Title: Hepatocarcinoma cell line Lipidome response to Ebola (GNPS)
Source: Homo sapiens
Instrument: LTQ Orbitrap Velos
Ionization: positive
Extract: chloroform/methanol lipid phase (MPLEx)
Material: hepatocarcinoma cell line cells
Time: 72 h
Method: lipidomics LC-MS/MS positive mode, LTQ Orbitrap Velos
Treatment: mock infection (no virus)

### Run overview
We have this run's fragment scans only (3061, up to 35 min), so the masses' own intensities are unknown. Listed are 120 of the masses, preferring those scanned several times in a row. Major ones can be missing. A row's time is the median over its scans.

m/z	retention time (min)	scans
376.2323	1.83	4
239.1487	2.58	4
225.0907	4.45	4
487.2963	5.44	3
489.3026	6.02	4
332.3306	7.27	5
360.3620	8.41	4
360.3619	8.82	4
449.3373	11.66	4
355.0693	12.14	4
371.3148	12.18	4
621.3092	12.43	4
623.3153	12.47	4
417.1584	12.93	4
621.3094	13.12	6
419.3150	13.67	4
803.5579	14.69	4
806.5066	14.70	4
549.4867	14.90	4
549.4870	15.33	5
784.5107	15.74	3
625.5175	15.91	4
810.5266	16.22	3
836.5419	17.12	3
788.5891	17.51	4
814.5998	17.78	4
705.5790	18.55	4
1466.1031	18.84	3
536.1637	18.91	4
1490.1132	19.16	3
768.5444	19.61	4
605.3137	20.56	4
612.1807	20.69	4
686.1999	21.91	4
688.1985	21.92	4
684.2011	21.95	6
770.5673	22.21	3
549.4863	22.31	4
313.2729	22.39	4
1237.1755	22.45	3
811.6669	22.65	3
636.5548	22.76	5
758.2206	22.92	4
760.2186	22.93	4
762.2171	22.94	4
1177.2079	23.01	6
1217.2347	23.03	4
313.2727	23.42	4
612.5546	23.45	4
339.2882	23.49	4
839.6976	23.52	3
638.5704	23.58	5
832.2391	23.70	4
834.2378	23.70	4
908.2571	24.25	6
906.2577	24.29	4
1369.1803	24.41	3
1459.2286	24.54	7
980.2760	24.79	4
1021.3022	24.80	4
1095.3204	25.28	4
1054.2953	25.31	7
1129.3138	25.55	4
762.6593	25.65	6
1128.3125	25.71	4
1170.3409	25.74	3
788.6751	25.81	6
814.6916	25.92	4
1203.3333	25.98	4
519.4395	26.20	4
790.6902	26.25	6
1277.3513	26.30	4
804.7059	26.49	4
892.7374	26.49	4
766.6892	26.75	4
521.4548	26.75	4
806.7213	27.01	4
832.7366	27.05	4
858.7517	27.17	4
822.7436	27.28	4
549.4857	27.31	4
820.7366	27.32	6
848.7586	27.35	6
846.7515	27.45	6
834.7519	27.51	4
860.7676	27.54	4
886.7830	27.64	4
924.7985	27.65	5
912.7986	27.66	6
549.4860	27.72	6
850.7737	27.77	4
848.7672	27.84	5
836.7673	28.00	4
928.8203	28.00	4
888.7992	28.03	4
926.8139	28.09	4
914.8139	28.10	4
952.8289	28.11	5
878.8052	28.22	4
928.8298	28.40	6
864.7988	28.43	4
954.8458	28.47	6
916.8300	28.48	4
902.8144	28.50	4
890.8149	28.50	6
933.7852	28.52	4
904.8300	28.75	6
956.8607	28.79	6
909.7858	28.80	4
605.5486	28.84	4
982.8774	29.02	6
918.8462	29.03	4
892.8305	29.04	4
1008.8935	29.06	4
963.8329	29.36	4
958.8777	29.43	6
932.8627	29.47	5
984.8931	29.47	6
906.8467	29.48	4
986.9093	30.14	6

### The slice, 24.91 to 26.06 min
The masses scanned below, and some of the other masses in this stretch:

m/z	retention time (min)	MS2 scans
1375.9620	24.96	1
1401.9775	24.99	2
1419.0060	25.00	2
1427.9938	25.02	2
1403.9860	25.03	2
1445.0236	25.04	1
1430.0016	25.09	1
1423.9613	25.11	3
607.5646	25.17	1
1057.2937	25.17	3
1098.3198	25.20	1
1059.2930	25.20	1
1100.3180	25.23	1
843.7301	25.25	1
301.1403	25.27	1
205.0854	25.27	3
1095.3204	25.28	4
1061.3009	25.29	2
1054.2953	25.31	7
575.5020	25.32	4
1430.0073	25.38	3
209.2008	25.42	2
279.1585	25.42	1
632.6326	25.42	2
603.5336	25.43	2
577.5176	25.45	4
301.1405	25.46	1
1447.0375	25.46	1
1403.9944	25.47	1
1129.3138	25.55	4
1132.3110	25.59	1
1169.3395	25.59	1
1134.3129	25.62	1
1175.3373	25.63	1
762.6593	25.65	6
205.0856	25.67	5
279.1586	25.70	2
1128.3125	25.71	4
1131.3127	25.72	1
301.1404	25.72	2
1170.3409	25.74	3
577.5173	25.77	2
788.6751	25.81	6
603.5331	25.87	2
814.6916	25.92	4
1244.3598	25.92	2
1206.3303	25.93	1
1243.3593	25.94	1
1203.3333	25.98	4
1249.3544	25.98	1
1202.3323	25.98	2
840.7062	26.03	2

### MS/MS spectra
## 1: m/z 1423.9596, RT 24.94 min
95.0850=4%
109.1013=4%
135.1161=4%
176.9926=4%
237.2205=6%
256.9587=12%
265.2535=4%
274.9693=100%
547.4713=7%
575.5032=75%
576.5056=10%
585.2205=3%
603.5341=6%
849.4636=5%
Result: A weak lead: CL 68:4, C77H142O17P2, [M+Na]+. Estimated probability 0.52.
Peak formulas, by exact mass:
  m/z 274.9693 C3H10NaO9P2+
  m/z 256.9587 C3H8NaO8P2+
  m/z 237.2205 C16H29O+
  m/z 95.0850 C7H11+

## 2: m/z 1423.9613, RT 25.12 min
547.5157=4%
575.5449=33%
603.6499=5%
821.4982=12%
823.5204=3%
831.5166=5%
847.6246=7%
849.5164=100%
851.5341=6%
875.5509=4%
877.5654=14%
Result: Best ion formula, uncertain: C77H142NaO17P2+. This scan alone may not settle the call. Some main peaks are unassigned, so the spectrum may be mixed.

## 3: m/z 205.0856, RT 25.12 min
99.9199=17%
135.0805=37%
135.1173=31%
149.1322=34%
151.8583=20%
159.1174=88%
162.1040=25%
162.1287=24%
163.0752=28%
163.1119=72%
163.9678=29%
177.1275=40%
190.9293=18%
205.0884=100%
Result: Best ion formula, uncertain: C12H13O3+. This scan alone may not settle the call.

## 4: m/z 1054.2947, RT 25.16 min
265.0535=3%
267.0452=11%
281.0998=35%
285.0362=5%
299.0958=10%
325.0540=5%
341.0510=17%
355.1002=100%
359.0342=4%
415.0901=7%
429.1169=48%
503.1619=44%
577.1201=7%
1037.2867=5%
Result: Reads as siloxane background ion. This scan alone may not settle the call. Estimated probability 0.93.

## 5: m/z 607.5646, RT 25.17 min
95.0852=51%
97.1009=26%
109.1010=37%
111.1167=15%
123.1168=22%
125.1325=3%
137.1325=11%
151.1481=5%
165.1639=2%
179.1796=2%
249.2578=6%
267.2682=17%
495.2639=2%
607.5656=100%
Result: Ion formula C39H75O4+; adduct and structure open. Estimated probability 1.00. Class: Glycerolipids.
Peak formulas, by exact mass:
  m/z 607.5656 C39H75O4+ (precursor)
  m/z 267.2682 C18H35O+
  m/z 249.2578 C18H33+
  m/z 165.1639 C12H21+
  m/z 151.1481 C11H19+
  m/z 137.1325 C10H17+
  m/z 125.1325 C9H17+
  m/z 123.1168 C9H15+
  m/z 111.1167 C8H15+
  m/z 109.1010 C8H13+
  m/z 97.1009 C7H13+
  m/z 95.0852 C7H11+

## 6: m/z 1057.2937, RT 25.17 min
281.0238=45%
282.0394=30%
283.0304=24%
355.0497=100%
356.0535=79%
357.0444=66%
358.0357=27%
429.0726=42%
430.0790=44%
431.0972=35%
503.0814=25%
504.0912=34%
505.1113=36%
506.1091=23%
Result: Reads as siloxane background ion. This scan alone may not settle the call. Estimated probability 0.93.

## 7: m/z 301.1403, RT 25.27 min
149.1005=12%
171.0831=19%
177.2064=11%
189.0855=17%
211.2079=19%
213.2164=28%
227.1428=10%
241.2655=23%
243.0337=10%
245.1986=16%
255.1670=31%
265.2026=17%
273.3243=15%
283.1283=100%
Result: Best ion formula, uncertain: C16H22NaO4+. This scan alone may not settle the call.

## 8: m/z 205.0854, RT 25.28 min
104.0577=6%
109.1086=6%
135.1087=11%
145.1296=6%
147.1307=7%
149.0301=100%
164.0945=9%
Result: Best ion formula, uncertain: C12H13O3+. Some main peaks are unassigned, so the spectrum may be mixed.

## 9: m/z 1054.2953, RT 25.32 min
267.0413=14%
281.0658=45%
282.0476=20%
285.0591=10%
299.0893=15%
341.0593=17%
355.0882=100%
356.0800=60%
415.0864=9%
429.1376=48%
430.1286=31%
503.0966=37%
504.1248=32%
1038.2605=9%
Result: Reads as siloxane background ion. This scan alone may not settle the call. Estimated probability 0.93.

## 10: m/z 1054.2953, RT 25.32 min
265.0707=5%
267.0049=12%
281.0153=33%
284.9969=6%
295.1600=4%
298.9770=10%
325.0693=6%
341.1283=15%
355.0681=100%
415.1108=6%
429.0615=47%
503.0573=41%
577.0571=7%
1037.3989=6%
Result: Reads as siloxane background ion. This scan alone may not settle the call. Estimated probability 0.93.

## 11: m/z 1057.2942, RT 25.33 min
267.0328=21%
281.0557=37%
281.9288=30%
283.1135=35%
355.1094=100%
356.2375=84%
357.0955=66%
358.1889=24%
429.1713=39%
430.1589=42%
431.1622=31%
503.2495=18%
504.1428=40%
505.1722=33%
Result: Reads as siloxane background ion. This scan alone may not settle the call. Estimated probability 0.93.

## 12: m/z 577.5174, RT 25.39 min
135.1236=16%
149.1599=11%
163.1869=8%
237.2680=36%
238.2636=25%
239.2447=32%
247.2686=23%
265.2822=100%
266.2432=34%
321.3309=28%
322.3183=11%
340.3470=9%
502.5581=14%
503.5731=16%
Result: Ion formula C37H69O4+; adduct and structure open. This scan alone may not settle the call.

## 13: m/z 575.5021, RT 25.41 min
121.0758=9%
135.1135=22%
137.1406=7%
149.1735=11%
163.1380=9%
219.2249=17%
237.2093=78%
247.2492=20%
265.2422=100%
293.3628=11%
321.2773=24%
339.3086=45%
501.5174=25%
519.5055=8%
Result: Best ion formula, uncertain: C37H67O4+. This scan alone may not settle the call. Some main peaks are unassigned, so the spectrum may be mixed.

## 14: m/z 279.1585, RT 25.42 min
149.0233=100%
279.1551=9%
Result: C16H23O4+; most likely C16H22O4 as [M+H]+. No structure assigned. Estimated probability 0.81. Class: Benzene and substituted derivatives.
Structure candidates for C16H22O4 [M+H]+, most likely first:
  Diisobutyl phthalate, CC(C)COC(=O)c1ccccc1C(=O)OCC(C)C: 29%
  Dibutyl phthalate, CCCCOC(=O)c1ccccc1C(=O)OCCCC: 8%
  Octyl hydrogen phthalate, CCCCCCCCOC(=O)c1ccccc1C(=O)O: 7%
  2-Methyl butyl propyl phthalate, CCCOC(=O)c1ccccc1C(=O)OCC(C)CC: 3%
  not listed: 53%
Peak formulas, by exact mass:
  m/z 149.0233 C8H5O3+

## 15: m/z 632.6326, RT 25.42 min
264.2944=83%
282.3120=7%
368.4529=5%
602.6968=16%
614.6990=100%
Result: Ion formula C42H82NO2+; adduct and structure open. This scan alone may not settle the call. Some main peaks are unassigned, so the spectrum may be mixed.

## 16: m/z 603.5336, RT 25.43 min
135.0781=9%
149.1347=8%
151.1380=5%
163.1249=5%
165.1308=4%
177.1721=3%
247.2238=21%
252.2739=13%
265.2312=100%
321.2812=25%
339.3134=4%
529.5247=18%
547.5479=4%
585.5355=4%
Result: Best ion formula, uncertain: C39H71O4+. Some main peaks are unassigned, so the spectrum may be mixed.

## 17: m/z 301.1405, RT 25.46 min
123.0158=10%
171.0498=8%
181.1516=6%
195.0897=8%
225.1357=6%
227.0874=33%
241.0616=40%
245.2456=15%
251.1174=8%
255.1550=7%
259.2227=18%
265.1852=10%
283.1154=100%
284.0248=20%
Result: Best ion formula, uncertain: C16H22NaO4+. This scan alone may not settle the call. Some main peaks are unassigned, so the spectrum may be mixed.

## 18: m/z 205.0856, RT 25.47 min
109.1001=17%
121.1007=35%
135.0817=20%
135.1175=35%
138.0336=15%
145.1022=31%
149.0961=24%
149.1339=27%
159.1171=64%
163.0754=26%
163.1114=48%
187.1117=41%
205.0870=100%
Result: Best ion formula, uncertain: C12H13O3+. This scan alone may not settle the call.

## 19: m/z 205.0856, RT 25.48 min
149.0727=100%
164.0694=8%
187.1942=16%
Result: Best ion formula, uncertain: C12H13O3+. This scan alone may not settle the call. Some main peaks are unassigned, so the spectrum may be mixed.

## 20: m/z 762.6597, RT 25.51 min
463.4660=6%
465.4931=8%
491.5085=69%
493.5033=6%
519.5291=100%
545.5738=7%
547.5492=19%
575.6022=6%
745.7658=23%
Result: Ion formula C47H88NO6+; adduct and structure open. This scan alone may not settle the call. Some main peaks are unassigned, so the spectrum may be mixed.

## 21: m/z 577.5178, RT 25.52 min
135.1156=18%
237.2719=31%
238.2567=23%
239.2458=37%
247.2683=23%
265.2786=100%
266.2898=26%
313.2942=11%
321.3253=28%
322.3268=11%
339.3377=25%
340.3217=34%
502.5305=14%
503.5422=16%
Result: Ion formula C37H69O4+; adduct and structure open. This scan alone may not settle the call.

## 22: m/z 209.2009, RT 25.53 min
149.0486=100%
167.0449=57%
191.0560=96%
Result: Ion formula C13H25N2+; adduct and structure open. This scan alone may not settle the call. Some main peaks are unassigned, so the spectrum may be mixed.

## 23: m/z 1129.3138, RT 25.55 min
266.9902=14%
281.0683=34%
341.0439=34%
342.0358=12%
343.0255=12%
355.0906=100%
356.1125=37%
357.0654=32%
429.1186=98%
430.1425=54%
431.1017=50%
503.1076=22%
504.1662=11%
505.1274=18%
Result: Reads as siloxane background ion. This scan alone may not settle the call. Estimated probability 0.93.

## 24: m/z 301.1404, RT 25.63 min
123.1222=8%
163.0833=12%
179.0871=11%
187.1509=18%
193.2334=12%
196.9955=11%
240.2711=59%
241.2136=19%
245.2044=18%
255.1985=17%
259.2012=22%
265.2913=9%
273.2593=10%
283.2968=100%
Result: Best ion formula, uncertain: C16H22NaO4+. This scan alone may not settle the call. Some main peaks are unassigned, so the spectrum may be mixed.

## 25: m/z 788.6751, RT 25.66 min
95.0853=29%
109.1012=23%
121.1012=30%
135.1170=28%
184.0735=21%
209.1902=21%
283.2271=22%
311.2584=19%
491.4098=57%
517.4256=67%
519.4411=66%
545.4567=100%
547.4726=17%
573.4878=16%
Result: [M+NH4]+ of TG 46:4, C49H86O6 (rule-based lipid annotation). Sum composition; the individual chains are not resolved.
Peak formulas, by exact mass:
  m/z 573.4878 C37H65O4+
  m/z 547.4726 C35H63O4+
  m/z 545.4567 C35H61O4+
  m/z 519.4411 C33H59O4+
  m/z 517.4256 C33H57O4+
  m/z 491.4098 C31H55O4+
  m/z 311.2584 C19H35O3+
  m/z 283.2271 C17H31O3+
  m/z 209.1902 C14H25O+
  m/z 135.1170 C10H15+
  m/z 121.1012 C9H13+
  m/z 109.1012 C8H13+
  m/z 95.0853 C7H11+

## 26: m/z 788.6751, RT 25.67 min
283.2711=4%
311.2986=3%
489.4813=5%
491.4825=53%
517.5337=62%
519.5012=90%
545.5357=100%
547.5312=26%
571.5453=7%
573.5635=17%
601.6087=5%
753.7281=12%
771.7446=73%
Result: Best ion formula, uncertain: C49H90NO6+. This scan alone may not settle the call. Estimated probability 0.75.
Peak formulas, by exact mass:
  m/z 571.5453 C39H71O2+
  m/z 517.5337 C36H69O+
  m/z 491.4825 C33H63O2+

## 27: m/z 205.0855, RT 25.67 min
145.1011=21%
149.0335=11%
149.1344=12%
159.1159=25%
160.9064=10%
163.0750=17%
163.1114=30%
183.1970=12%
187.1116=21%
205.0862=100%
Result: Best ion formula, uncertain: C12H13O3+. This scan alone may not settle the call.

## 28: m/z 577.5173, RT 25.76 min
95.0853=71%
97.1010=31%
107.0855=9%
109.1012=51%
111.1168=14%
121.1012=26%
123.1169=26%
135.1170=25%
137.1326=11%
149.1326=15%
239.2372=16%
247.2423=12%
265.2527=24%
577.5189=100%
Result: Ion formula C37H69O4+; adduct and structure open. Estimated probability 1.00. Class: Glycerolipids.
Peak formulas, by exact mass:
  m/z 577.5189 C37H69O4+ (precursor)
  m/z 265.2527 C18H33O+
  m/z 247.2423 C18H31+
  m/z 239.2372 C16H31O+
  m/z 149.1326 C11H17+
  m/z 137.1326 C10H17+
  m/z 135.1170 C10H15+
  m/z 123.1169 C9H15+
  m/z 121.1012 C9H13+
  m/z 111.1168 C8H15+
  m/z 109.1012 C8H13+
  m/z 107.0855 C8H11+
  m/z 97.1010 C7H13+
  m/z 95.0853 C7H11+

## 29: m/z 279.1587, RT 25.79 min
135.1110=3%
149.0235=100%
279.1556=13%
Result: C16H23O4+; most likely C16H22O4 as [M+H]+. No structure assigned. Estimated probability 0.95. Class: Benzene and substituted derivatives.
Structure candidates for C16H22O4 [M+H]+, most likely first:
  Dibutyl phthalate, CCCCOC(=O)c1ccccc1C(=O)OCCCC: 46%
  Diisobutyl phthalate, CC(C)COC(=O)c1ccccc1C(=O)OCC(C)C: 6%
  Octyl hydrogen phthalate, CCCCCCCCOC(=O)c1ccccc1C(=O)O: 5%
  not listed: 43%
Peak formulas, by exact mass:
  m/z 149.0235 C8H5O3+

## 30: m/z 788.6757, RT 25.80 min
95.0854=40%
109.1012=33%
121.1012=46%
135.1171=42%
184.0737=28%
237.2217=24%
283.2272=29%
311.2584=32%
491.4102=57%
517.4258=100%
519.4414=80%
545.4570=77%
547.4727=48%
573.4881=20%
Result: [M+NH4]+ of TG 46:4, C49H86O6 (rule-based lipid annotation).
Peak formulas, by exact mass:
  m/z 573.4881 C37H65O4+
  m/z 547.4727 C35H63O4+
  m/z 545.4570 C35H61O4+
  m/z 519.4414 C33H59O4+
  m/z 517.4258 C33H57O4+
  m/z 491.4102 C31H55O4+
  m/z 311.2584 C19H35O3+
  m/z 283.2272 C17H31O3+
  m/z 237.2217 C16H29O+
  m/z 135.1171 C10H15+
  m/z 121.1012 C9H13+
  m/z 109.1012 C8H13+
  m/z 95.0854 C7H11+

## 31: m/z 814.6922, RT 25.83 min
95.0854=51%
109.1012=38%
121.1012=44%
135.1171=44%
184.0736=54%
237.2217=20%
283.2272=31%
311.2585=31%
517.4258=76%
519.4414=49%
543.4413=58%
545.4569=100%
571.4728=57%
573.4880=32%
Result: Lipid: TG 48:5 (C51H88O6, [M+NH4]+).
Peak formulas, by exact mass:
  m/z 573.4880 C37H65O4+
  m/z 571.4728 C37H63O4+
  m/z 545.4569 C35H61O4+
  m/z 543.4413 C35H59O4+
  m/z 519.4414 C33H59O4+
  m/z 517.4258 C33H57O4+
  m/z 311.2585 C19H35O3+
  m/z 283.2272 C17H31O3+
  m/z 237.2217 C16H29O+
  m/z 135.1171 C10H15+
  m/z 121.1012 C9H13+
  m/z 109.1012 C8H13+
  m/z 95.0854 C7H11+

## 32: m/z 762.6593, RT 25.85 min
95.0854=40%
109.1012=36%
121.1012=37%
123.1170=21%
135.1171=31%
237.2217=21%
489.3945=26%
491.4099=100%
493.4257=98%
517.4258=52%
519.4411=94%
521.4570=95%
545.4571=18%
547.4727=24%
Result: Level 3: TG 44:3 | C47H84O6 | [M+NH4]+. Sum composition; the individual chains are not resolved.
Peak formulas, by exact mass:
  m/z 547.4727 C35H63O4+
  m/z 545.4571 C35H61O4+
  m/z 521.4570 C33H61O4+
  m/z 519.4411 C33H59O4+
  m/z 517.4258 C33H57O4+
  m/z 493.4257 C31H57O4+
  m/z 491.4099 C31H55O4+
  m/z 489.3945 C31H53O4+
  m/z 237.2217 C16H29O+
  m/z 135.1171 C10H15+
  m/z 123.1170 C9H15+
  m/z 121.1012 C9H13+
  m/z 109.1012 C8H13+
  m/z 95.0854 C7H11+

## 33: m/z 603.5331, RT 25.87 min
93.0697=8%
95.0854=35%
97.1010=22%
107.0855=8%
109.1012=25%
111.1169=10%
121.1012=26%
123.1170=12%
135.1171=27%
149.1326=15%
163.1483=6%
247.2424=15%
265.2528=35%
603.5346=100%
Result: C39H71O4+; most likely C39H72O5 as [M+H-H2O]+. No structure assigned. Estimated probability 0.96. Class: Glycerolipids.
Peak formulas, by exact mass:
  m/z 603.5346 C39H71O4+ (precursor)
  m/z 265.2528 C18H33O+
  m/z 247.2424 C18H31+
  m/z 163.1483 C12H19+
  m/z 149.1326 C11H17+
  m/z 135.1171 C10H15+
  m/z 123.1170 C9H15+
  m/z 121.1012 C9H13+
  m/z 111.1169 C8H15+
  m/z 109.1012 C8H13+
  m/z 107.0855 C8H11+
  m/z 97.1010 C7H13+
  m/z 95.0854 C7H11+
  m/z 93.0697 C7H9+

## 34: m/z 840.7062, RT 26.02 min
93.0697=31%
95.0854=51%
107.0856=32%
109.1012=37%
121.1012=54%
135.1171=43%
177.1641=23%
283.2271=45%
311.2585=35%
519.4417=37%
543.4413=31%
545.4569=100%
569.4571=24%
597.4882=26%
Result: Lipid: TG 50:6 (C53H90O6, [M+NH4]+). Only the total of carbons and double bonds is known.
Peak formulas, by exact mass:
  m/z 597.4882 C39H65O4+
  m/z 569.4571 C37H61O4+
  m/z 545.4569 C35H61O4+
  m/z 543.4413 C35H59O4+
  m/z 519.4417 C33H59O4+
  m/z 311.2585 C19H35O3+
  m/z 283.2271 C17H31O3+
  m/z 177.1641 C13H21+
  m/z 135.1171 C10H15+
  m/z 121.1012 C9H13+
  m/z 109.1012 C8H13+
  m/z 107.0856 C8H11+
  m/z 95.0854 C7H11+
  m/z 93.0697 C7H9+

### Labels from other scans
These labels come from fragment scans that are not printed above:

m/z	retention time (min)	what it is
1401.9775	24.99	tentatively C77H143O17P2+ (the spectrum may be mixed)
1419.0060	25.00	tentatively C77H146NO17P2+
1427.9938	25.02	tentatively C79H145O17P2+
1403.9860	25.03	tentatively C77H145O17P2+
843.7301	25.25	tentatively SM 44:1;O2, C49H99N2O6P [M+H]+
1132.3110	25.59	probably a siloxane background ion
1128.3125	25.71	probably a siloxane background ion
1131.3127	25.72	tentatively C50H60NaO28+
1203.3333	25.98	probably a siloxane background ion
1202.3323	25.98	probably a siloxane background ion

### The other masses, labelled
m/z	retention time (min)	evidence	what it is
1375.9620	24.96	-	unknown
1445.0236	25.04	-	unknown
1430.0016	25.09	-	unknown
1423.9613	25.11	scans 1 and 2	tentatively CL 68:4, C77H142O17P2 [M+Na]+
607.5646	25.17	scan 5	C39H75O4+
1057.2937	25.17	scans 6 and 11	probably a siloxane background ion
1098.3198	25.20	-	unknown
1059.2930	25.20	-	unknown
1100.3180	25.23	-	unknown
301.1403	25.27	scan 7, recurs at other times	tentatively C16H22NaO4+ (perhaps background, or a peak's tail)
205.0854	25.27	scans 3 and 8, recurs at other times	tentatively C12H13O3+ (perhaps background, or a peak's tail)
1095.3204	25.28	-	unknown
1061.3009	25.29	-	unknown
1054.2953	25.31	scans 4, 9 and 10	probably a siloxane background ion
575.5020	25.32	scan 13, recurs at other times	tentatively C37H67O4+ (the spectrum may be mixed) (perhaps background, or a peak's tail)
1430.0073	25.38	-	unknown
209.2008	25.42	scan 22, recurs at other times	probably C13H25N2+ (the spectrum may be mixed) (perhaps background, or a peak's tail)
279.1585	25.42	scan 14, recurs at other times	probably C16H22O4 [M+H]+ (perhaps background, or a peak's tail)
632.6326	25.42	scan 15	probably C42H82NO2+ (the spectrum may be mixed)
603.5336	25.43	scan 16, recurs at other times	tentatively C39H71O4+ (the spectrum may be mixed) (perhaps background, or a peak's tail)
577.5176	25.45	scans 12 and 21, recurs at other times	probably C37H69O4+ (perhaps background, or a peak's tail)
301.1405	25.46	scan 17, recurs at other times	tentatively C16H22NaO4+ (the spectrum may be mixed) (perhaps background, or a peak's tail)
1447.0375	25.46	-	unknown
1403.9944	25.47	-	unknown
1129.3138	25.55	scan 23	probably a siloxane background ion
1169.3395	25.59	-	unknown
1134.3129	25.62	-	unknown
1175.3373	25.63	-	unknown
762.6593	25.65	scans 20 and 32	TG 44:3, C47H84O6 [M+NH4]+
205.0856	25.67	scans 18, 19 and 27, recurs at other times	tentatively C12H13O3+ (perhaps background, or a peak's tail)
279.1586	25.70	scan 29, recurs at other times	probably C16H22O4 [M+H]+ (perhaps background, or a peak's tail)
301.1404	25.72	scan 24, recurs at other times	tentatively C16H22NaO4+ (the spectrum may be mixed) (perhaps background, or a peak's tail)
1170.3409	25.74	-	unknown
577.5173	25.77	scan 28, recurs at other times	C37H69O4+ (perhaps background, or a peak's tail)
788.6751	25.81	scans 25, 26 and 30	TG 46:4, C49H86O6 [M+NH4]+
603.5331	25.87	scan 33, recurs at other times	probably C39H72O5 [M+H-H2O]+ (perhaps background, or a peak's tail)
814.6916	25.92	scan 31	TG 48:5, C51H88O6 [M+NH4]+
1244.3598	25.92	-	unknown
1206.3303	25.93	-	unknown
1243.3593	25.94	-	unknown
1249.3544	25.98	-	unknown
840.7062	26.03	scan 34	TG 50:6, C53H90O6 [M+NH4]+